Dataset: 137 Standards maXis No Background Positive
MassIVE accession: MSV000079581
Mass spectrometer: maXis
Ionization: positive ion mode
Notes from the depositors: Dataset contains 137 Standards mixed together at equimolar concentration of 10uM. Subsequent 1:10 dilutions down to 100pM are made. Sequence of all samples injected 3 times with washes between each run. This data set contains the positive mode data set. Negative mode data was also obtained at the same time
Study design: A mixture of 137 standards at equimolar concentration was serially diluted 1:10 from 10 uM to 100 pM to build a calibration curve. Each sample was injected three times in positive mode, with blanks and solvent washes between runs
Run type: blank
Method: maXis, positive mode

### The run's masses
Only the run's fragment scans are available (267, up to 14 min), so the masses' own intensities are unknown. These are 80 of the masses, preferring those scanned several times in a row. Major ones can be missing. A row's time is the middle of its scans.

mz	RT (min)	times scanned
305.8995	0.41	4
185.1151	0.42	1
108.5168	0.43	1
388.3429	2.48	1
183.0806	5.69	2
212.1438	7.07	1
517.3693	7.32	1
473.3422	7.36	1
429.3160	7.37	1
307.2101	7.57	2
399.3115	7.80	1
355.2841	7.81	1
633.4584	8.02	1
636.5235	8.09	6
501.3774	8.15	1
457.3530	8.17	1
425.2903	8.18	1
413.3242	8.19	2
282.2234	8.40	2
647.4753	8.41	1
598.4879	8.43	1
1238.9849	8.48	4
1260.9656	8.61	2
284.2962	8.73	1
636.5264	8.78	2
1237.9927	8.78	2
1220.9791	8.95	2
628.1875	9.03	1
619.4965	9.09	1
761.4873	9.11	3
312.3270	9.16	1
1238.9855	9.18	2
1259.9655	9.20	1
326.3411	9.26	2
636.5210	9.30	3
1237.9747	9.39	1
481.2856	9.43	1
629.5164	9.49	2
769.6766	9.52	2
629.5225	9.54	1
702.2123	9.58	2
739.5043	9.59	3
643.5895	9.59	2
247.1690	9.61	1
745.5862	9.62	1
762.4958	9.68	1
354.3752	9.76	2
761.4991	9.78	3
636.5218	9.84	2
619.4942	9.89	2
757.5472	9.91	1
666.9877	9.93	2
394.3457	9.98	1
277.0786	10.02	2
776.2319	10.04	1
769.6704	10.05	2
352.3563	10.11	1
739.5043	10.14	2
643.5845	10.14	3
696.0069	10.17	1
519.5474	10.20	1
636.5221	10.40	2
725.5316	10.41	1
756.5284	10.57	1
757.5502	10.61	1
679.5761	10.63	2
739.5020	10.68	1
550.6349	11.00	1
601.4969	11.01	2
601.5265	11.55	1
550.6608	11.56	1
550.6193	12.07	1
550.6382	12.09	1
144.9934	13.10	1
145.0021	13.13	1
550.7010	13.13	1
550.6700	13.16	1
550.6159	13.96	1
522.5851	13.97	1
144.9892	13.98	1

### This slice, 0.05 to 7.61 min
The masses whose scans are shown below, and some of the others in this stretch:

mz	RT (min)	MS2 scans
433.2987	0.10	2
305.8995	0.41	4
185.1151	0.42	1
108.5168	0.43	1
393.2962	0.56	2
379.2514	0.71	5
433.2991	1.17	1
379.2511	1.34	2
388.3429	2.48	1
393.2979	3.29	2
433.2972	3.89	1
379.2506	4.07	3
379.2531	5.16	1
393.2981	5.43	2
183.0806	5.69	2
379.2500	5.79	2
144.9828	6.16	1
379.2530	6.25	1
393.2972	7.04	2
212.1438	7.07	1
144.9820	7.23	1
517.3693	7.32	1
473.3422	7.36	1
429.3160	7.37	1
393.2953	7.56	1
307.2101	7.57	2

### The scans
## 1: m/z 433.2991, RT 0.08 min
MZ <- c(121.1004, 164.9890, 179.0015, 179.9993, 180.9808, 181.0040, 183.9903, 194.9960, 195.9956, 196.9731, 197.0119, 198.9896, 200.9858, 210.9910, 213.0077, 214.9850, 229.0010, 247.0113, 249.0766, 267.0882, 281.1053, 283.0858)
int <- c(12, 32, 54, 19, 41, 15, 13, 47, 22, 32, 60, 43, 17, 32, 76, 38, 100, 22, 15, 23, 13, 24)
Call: Small ions: 121.1004 C9H13+.

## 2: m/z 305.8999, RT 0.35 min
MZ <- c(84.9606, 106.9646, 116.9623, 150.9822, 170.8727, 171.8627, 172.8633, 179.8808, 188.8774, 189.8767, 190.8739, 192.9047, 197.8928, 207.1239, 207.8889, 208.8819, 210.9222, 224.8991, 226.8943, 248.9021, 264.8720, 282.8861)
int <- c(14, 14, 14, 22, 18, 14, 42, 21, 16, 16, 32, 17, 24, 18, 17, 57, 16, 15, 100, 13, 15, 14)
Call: Likely inorganic or metal-containing ion. This scan alone may not settle the call. Estimated probability 0.77.

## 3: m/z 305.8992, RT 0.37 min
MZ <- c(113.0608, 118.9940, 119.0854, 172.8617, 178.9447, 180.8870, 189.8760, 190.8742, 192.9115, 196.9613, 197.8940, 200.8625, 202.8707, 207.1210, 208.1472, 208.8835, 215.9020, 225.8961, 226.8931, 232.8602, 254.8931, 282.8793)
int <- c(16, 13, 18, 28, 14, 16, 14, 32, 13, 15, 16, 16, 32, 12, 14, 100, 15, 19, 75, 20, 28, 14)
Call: Likely inorganic or metal-containing ion. This scan alone may not settle the call. Estimated probability 0.78.

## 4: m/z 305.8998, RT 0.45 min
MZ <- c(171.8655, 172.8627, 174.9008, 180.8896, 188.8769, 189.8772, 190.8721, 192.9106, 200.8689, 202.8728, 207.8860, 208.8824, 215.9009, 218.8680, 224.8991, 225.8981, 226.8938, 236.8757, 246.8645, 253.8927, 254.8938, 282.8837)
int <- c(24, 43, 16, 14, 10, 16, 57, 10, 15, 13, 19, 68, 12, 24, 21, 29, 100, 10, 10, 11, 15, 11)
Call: Likely inorganic or metal-containing ion. Estimated probability 0.80.

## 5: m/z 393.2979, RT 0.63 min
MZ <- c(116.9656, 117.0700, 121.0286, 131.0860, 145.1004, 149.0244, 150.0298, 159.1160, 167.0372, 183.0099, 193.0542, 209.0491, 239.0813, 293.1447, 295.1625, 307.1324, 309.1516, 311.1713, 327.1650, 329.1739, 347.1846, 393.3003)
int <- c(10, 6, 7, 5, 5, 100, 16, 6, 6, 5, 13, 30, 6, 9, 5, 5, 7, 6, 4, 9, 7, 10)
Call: Best ion formula, uncertain: C22H42NaO4+. The call may need more than this one scan.

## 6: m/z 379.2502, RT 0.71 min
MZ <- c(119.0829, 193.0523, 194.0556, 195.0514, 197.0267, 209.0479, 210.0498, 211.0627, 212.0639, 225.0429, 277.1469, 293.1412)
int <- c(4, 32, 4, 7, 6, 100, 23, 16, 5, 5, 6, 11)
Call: Ranked ion formulas (unconfirmed): C19H39O5S+, score 0.56. Top candidate: [M+H]+ of C19H38O5S. If C19H39O5S+: fragment formulas: 293.1412 C13H25O5S+, 277.1469 C13H25O4S+, 211.0627 C7H15O5S+, 209.0479 C7H13O5S+, 193.0523 C7H13O4S+.

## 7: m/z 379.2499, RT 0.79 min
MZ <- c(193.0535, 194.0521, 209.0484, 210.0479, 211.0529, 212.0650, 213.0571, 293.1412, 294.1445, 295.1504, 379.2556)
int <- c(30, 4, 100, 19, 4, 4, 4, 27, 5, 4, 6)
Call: Ranked ion formulas (unconfirmed): C19H39O5S+, score 0.20.

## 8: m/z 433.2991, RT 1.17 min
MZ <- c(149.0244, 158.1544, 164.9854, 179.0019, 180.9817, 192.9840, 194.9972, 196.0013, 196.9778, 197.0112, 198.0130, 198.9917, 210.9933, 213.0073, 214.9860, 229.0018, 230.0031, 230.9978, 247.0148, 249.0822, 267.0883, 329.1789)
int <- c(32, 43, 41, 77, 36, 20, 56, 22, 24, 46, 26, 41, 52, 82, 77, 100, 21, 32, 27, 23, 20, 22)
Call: Small ions: 158.1544 C9H20NO+.

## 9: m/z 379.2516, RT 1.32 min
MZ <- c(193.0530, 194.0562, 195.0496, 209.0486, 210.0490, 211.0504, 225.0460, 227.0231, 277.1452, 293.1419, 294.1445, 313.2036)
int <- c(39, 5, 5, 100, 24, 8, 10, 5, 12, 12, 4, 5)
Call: Ranked ion formulas (unconfirmed): C19H39O5S+, score 0.09.

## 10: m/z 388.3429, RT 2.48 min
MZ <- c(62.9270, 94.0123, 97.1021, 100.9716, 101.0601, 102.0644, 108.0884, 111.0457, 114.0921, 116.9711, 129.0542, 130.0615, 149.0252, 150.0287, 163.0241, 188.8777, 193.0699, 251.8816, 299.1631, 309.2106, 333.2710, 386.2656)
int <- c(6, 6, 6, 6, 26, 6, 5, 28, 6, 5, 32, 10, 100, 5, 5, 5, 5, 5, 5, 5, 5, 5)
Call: Best ion formula, uncertain: C22H46NO4+.

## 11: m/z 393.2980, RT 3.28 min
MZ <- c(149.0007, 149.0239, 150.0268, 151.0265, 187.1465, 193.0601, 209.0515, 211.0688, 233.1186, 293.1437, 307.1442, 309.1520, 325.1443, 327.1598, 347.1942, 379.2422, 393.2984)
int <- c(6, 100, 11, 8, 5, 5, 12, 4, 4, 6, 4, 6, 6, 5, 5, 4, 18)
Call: Best ion formula, uncertain: C22H42NaO4+. The call may need more than this one scan.

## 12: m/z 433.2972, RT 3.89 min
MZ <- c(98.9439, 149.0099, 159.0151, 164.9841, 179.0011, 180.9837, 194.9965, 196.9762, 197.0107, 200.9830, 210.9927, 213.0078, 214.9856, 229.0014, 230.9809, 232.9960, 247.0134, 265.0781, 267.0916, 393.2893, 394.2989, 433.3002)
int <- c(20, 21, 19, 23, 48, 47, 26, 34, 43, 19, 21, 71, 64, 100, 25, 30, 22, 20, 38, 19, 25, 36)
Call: No confident match or formula.

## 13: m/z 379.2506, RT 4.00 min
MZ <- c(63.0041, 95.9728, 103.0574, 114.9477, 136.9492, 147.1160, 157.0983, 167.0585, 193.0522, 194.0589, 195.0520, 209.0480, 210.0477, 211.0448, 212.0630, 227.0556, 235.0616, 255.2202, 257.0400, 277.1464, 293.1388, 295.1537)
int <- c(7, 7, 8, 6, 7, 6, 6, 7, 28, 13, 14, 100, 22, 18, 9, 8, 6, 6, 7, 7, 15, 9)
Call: Small ions: 147.1160 C11H15+.

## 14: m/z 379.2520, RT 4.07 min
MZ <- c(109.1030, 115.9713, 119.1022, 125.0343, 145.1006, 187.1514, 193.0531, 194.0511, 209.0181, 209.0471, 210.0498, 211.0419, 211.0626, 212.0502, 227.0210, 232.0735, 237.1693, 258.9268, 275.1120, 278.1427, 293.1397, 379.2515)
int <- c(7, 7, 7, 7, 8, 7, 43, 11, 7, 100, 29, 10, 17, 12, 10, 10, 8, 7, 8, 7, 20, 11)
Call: Small ions: 145.1006 C11H13+, 125.0343 C5H5N2O2+.

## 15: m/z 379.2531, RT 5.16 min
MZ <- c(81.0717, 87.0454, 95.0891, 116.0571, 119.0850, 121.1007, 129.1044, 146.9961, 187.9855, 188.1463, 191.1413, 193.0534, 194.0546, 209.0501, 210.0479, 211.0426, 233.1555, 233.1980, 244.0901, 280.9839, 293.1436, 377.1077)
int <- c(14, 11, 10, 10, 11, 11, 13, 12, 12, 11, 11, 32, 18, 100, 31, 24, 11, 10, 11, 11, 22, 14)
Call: Small ions: 121.1007 C9H13+, 119.0850 C9H11+.

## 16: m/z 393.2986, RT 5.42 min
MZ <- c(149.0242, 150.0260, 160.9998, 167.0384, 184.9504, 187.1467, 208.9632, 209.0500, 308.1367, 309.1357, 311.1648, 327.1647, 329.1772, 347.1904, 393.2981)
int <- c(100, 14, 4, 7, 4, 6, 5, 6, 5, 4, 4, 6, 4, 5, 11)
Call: Best ion formula, uncertain: C24H41O4+.

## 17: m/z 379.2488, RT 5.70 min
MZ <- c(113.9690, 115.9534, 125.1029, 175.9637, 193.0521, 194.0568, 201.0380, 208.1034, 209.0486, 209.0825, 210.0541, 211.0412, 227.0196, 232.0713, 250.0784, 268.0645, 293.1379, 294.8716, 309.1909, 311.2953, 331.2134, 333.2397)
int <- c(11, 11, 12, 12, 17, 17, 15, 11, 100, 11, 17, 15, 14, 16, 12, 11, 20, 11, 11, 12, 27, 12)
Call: No confident match or formula.

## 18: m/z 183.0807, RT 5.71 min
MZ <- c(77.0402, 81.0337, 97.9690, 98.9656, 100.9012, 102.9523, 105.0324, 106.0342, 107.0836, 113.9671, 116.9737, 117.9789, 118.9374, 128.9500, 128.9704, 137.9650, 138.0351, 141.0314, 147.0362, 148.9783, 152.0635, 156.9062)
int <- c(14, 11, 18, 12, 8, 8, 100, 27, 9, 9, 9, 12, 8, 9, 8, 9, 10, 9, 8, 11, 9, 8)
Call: Tentatively Benzophenone, O=C(c1ccccc1)c1ccccc1 (C13H10O, [M+H]+). Estimated probability 0.58.
Structure candidates for C13H10O [M+H]+, most likely first: Benzophenone, O=C(c1ccccc1)c1ccccc1 (58%); Atractylodin, CC=CC#CC#CC=Cc1ccco1 (3%); something else (39%)
Annotated peaks: 81.0337: C5H5O+; 105.0324: C7H5O+ loss of C6H6

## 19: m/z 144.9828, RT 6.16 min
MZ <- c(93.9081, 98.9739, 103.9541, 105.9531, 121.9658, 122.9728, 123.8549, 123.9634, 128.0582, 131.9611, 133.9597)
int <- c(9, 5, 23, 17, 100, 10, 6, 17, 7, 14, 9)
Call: Likely inorganic or metal-containing ion. Estimated probability 0.80.

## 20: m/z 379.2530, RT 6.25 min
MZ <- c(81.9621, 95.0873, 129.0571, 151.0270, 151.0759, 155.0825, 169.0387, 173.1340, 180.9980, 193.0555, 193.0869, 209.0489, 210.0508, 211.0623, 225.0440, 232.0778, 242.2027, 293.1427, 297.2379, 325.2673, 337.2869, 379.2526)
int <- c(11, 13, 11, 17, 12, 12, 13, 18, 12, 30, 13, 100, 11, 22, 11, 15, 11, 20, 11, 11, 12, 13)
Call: Small ions: 151.0759 C9H11O2+.

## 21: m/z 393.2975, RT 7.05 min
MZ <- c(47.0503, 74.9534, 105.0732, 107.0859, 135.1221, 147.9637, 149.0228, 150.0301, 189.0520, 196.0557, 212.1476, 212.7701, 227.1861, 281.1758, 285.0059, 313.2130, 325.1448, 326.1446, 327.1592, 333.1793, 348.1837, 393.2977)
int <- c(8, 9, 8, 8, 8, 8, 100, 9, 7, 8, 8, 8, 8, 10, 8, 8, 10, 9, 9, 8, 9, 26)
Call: Best ion formula, uncertain: C22H42NaO4+. The call may need more than this one scan.

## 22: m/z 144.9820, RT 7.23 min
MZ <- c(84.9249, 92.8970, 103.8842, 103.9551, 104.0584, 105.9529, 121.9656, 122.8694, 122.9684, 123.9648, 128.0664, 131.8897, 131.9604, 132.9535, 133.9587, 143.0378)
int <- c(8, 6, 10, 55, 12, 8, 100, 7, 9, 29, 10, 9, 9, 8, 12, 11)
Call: Likely inorganic or metal-containing ion. Estimated probability 0.80.

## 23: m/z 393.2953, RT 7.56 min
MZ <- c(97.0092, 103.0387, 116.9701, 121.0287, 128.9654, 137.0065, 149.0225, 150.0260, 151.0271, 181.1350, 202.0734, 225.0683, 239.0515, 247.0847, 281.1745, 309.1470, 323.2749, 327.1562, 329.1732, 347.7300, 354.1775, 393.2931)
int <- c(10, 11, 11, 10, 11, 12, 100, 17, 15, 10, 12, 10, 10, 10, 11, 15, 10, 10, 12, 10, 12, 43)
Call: Small ions: 103.0387 C4H7O3+.

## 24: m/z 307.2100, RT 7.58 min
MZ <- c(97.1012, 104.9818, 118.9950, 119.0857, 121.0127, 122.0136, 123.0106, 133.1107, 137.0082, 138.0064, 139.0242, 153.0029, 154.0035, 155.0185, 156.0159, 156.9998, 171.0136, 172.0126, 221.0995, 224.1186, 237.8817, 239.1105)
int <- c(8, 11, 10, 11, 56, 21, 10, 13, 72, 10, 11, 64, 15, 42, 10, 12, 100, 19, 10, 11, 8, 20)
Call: Small ions: 119.0857 C9H11+, 97.1012 C7H13+.

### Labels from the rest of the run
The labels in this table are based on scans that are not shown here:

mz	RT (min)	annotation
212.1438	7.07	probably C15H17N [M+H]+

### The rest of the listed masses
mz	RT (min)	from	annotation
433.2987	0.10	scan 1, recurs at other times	not assigned (perhaps background, or a peak's tail)
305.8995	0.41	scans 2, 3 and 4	probably an inorganic or metal-containing ion
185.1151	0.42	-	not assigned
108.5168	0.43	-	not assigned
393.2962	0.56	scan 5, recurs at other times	tentatively C22H42NaO4+ (perhaps background, or a peak's tail)
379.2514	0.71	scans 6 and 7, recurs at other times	not assigned (perhaps background, or a peak's tail)
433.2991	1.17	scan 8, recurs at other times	not assigned (perhaps background, or a peak's tail)
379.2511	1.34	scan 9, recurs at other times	not assigned (perhaps background, or a peak's tail)
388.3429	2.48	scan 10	tentatively C22H46NO4+
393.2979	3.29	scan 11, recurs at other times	tentatively C22H42NaO4+ (perhaps background, or a peak's tail)
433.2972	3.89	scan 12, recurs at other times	not assigned (perhaps background, or a peak's tail)
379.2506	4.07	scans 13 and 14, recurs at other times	not assigned (perhaps background, or a peak's tail)
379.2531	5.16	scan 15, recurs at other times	not assigned (perhaps background, or a peak's tail)
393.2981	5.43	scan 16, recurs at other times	tentatively C24H41O4+ (perhaps background, or a peak's tail)
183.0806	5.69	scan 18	tentatively Benzophenone, C13H10O [M+H]+, usually a lab contaminant
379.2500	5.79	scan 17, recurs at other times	not assigned (perhaps background, or a peak's tail)
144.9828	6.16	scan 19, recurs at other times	probably an inorganic or metal-containing ion (perhaps background, or a peak's tail)
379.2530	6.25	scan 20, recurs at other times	not assigned (perhaps background, or a peak's tail)
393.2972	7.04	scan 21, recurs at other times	tentatively C22H42NaO4+ (perhaps background, or a peak's tail)
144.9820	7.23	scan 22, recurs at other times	probably an inorganic or metal-containing ion (perhaps background, or a peak's tail)
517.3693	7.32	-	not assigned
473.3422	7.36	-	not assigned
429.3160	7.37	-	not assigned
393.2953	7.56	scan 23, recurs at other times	not assigned (perhaps background, or a peak's tail)
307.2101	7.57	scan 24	not assigned